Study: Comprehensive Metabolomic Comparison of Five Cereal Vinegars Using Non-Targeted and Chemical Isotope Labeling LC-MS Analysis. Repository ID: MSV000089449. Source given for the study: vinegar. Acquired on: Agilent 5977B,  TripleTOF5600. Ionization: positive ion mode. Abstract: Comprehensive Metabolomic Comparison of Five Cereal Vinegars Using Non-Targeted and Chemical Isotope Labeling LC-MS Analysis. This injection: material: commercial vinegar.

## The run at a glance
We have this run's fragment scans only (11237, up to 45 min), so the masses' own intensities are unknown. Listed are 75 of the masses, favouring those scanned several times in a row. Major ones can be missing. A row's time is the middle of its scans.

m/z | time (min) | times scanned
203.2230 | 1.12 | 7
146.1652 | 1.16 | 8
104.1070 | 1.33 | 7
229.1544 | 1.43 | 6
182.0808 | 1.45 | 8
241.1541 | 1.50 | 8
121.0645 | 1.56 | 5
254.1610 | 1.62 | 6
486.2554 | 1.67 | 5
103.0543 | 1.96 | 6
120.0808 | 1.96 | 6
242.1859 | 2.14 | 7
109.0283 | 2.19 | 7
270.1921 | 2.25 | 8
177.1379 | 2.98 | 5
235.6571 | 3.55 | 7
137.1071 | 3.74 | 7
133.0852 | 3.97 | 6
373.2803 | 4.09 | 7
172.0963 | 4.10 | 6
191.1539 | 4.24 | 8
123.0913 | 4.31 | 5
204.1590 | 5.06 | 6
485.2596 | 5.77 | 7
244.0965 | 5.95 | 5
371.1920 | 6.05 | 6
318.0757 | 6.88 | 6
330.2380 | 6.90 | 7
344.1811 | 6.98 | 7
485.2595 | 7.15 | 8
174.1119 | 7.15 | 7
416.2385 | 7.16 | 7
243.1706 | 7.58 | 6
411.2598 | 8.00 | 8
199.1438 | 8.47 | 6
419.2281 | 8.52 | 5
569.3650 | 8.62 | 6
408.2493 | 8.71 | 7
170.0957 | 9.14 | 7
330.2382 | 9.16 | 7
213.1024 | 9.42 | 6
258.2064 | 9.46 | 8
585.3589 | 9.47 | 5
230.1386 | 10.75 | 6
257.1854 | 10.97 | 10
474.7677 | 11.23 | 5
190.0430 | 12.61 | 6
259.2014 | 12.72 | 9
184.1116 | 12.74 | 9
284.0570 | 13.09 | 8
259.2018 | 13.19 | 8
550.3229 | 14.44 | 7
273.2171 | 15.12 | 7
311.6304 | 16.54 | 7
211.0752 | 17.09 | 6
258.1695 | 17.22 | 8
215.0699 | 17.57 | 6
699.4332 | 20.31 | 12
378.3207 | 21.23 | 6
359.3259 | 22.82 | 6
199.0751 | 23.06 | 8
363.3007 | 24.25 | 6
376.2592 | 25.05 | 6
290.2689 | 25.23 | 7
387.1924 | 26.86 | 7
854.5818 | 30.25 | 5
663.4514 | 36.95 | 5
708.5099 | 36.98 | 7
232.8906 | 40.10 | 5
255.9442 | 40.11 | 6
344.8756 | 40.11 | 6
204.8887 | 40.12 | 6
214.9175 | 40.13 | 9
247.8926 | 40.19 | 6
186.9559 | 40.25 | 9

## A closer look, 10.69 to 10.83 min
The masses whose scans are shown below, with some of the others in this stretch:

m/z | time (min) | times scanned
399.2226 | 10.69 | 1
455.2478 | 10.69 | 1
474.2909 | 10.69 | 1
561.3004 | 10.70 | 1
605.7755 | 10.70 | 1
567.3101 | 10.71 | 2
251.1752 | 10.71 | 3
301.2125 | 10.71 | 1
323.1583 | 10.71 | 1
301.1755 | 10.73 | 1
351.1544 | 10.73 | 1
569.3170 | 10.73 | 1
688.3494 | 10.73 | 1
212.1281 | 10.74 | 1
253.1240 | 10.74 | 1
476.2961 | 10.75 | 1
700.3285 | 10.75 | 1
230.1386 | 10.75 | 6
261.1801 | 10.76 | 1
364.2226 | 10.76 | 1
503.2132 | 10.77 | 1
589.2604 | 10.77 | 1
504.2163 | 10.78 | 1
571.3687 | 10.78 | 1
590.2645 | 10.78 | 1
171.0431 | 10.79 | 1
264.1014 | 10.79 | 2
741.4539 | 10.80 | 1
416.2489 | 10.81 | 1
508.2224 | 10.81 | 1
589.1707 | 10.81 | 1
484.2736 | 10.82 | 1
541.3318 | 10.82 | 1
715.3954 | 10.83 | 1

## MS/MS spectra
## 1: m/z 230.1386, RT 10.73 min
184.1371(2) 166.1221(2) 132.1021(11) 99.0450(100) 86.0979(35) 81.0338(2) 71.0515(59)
Likely formula C11H19NO4 ([M+H]+, ion C11H20NO4+). Estimated probability 0.93. Likely class: Carboxylic acids and derivatives. A better scan would help confirm this.
Ranked candidates for C11H19NO4 [M+H]+: 4-methyl-2-(4-oxopentanoylamino)pentanoic acid, CC(=O)CCC(=O)NC(CC(C)C)C(=O)O 0.21; 3-methyl-2-(4-oxopentanoylamino)pentanoic acid, CCC(C)C(NC(=O)CCC(C)=O)C(=O)O (in silico) 0.03; other 0.76

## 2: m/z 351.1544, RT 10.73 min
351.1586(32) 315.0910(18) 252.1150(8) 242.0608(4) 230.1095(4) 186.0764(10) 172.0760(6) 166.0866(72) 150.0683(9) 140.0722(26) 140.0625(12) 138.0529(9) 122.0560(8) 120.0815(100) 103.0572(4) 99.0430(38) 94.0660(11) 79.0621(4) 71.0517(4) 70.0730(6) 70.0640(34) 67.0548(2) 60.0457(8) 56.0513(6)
Small ions: 120.0815 C8H10N+, 94.0660 C6H8N+.

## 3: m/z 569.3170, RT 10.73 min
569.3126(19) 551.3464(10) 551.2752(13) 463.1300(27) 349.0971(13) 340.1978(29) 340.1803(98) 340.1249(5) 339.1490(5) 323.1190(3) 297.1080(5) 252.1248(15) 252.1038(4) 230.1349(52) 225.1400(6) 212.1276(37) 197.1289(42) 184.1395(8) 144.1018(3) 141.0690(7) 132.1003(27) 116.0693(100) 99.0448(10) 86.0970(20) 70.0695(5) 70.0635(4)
Small ions: 99.0448 C5H7O2+, 86.0970 C5H12N+.

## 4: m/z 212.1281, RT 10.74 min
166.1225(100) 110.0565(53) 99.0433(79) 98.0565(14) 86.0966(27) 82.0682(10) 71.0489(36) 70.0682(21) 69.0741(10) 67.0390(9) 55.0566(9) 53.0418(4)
Elutes with scan 1, and the two masses fit one molecule, C11H19NO4, as [M+H]+ there and [M+H-H2O]+ here. The ion is then C11H18NO3+.
Ranked candidates: 4-methyl-2-(4-oxopentanoylamino)pentanoic acid, CC(=O)CCC(=O)NC(CC(C)C)C(=O)O as [M+H-H2O]+ 0.39; 4-methyl-2-(pent-4-ynoylamino)pentanoic acid, C#CCCC(=O)NC(CC(C)C)C(=O)O as [M+H]+ 0.03; other 0.58

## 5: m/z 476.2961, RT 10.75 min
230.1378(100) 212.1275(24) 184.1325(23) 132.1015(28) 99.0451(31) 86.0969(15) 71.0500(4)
Comes out with scan 1, and the two masses fit one molecule, C11H19NO4, as [M+H]+ there and [2M+NH4]+ here. The ion is then C22H42N3O8+.

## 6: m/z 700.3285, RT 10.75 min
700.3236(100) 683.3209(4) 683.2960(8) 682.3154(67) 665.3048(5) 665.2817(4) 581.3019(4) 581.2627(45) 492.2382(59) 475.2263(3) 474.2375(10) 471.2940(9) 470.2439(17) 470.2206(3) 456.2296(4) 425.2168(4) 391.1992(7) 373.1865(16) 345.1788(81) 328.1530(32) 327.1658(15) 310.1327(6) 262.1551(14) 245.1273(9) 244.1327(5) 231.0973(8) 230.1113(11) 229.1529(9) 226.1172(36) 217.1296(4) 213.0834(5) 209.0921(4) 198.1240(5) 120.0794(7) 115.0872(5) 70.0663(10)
Small ions: 115.0872 C5H11N2O+, 70.0663 C4H8N+.

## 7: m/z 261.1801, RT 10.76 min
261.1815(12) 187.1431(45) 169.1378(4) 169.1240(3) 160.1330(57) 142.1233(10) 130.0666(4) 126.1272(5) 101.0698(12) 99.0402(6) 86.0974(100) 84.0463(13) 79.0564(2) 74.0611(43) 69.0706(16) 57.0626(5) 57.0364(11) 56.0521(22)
Likely formula C12H24N2O4 ([M+H]+, ion C12H25N2O4+). Estimated probability 0.99. Likely class: Carboxylic acids and derivatives.
Ranked candidates for C12H24N2O4 [M+H]+: CCOC(=O)C(NC(=O)C(N)C(C)O)C(C)CC (in silico) 0.19; other 0.81

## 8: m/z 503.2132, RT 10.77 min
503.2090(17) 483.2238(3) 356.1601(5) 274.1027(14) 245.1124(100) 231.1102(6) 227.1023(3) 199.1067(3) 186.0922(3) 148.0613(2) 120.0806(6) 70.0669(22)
Likely formula C24H30N4O8 ([M+H]+, ion C24H31N4O8+). Estimated probability 0.98.
Ranked candidates for C24H30N4O8 [M+H]+: O=C(O)CCC(NC(=O)C1CCCN1C(=O)C(Cc1ccccc1)NC(=O)C1CCC(=O)N1)C(=O)O (in silico) 0.11; COC(=O)C(CC(=O)O)NC(=O)C1CCCN1C(=O)C(Cc1ccccc1)NC(=O)C1CCC(=O)N1 (in silico) 0.04; other 0.85

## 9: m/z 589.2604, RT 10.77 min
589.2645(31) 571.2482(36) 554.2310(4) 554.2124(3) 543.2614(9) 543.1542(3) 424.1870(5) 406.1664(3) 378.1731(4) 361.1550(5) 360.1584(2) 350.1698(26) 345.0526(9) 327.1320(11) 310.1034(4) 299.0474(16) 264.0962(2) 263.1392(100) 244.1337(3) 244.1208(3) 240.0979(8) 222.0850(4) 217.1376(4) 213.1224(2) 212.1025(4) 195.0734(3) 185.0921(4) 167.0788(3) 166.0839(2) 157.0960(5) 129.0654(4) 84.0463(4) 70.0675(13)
Likely formula C27H36N6O9 ([M+H]+, ion C27H37N6O9+). Estimated probability 0.98. Likely class: Polypeptides.
Ranked candidates for C27H36N6O9 [M+H]+: NC(=O)CCC(NC(=O)C1CCC(=O)N1)C(=O)NC(CO)C(=O)N1CCCC1C(=O)NC(Cc1ccccc1)C(=O)O (in silico) 0.10; other 0.90

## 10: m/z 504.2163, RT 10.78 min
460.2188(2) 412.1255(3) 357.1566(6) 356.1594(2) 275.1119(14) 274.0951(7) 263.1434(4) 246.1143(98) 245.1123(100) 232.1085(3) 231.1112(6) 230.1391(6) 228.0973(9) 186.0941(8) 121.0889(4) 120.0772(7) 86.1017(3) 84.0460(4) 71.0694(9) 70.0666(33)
Likely formula C24H30N4O8 ([M+H]+, ion C24H31N4O8+). The selected precursor is its M+1 isotope peak. Estimated probability 0.89.

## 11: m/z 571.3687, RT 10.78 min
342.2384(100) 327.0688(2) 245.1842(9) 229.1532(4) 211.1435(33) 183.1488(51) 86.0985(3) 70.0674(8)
Likely formula C28H50N4O8 ([M+H]+, ion C28H51N4O8+). Estimated probability 0.96.

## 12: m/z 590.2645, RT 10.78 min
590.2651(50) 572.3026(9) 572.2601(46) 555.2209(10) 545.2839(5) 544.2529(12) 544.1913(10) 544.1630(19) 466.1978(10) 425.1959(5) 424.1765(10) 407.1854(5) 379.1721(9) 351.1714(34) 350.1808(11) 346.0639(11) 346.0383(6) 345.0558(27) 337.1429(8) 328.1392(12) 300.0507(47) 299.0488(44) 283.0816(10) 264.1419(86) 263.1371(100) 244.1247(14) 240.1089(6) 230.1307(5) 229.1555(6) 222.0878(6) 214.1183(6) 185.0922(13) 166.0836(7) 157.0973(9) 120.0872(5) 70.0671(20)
Likely formula C27H36N6O9 ([M+H]+, ion C27H37N6O9+). The selected precursor is its M+1 isotope peak. Estimated probability 0.83.

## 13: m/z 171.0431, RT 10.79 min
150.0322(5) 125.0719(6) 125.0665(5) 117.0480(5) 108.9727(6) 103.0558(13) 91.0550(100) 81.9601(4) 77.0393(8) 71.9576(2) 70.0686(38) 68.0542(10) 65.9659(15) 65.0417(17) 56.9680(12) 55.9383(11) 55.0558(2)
Small ions: 91.0550 C7H7+, 77.0393 C6H5+.

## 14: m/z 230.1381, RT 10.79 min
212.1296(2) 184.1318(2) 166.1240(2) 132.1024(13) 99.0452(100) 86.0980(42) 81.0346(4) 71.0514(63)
Likely formula C11H19NO4 ([M+H]+, ion C11H20NO4+). Estimated probability 0.99. Likely class: Carboxylic acids and derivatives.
Ranked candidates for C11H19NO4 [M+H]+: 4-methyl-2-(4-oxopentanoylamino)pentanoic acid, CC(=O)CCC(=O)NC(CC(C)C)C(=O)O 0.46; other 0.54

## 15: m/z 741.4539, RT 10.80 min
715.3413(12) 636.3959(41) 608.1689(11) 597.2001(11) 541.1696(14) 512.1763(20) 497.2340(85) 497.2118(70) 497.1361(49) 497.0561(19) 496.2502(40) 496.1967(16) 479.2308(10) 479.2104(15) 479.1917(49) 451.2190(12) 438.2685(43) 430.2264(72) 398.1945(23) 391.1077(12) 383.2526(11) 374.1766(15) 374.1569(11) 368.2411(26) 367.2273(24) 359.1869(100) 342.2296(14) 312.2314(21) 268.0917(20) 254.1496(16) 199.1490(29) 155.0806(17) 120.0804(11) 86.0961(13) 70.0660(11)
Small ions: 120.0804 C8H10N+, 86.0961 C5H12N+, 70.0660 C4H8N+.

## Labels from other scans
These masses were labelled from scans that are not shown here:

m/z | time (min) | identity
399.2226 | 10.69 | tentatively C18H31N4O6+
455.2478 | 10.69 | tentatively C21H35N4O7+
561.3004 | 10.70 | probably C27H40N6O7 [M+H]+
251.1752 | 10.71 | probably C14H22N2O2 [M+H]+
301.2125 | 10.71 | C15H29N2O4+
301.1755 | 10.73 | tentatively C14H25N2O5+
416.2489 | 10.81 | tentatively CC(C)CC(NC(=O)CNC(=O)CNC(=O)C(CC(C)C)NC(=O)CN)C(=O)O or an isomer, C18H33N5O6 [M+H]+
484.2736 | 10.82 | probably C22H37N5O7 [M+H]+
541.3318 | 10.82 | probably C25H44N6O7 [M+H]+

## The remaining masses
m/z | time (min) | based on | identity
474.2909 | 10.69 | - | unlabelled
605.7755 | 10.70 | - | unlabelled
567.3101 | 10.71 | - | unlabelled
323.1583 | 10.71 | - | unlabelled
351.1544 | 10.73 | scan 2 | unlabelled
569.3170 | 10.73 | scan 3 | unlabelled
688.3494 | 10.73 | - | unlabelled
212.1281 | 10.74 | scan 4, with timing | probably [M+H-H2O]+ of the molecule that gives 230.1386 (C11H19NO4)
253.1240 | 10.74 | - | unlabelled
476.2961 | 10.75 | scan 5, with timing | probably [2M+NH4]+ of the molecule that gives 230.1386 (C11H19NO4)
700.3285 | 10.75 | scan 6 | unlabelled
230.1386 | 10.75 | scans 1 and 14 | probably C11H19NO4 [M+H]+
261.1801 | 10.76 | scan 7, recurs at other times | probably C12H24N2O4 [M+H]+ (perhaps background, or a peak's tail)
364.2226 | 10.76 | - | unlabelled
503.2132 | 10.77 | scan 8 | probably C24H30N4O8 [M+H]+
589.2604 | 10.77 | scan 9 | probably C27H36N6O9 [M+H]+
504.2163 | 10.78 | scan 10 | perhaps an isotope peak of C24H31N4O8+
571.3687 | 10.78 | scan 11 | probably C28H50N4O8 [M+H]+
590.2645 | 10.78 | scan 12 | perhaps an isotope peak of C27H37N6O9+
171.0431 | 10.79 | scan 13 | unlabelled
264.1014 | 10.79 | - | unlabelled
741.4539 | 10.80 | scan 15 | unlabelled
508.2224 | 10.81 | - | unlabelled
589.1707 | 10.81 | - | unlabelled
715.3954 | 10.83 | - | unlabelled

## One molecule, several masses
- At 10.75 min, 3 masses probably come from one molecule, C11H19NO4: 230.1386 [M+H]+, 212.1281 [M+H-H2O]+ and 476.2961 [2M+NH4]+.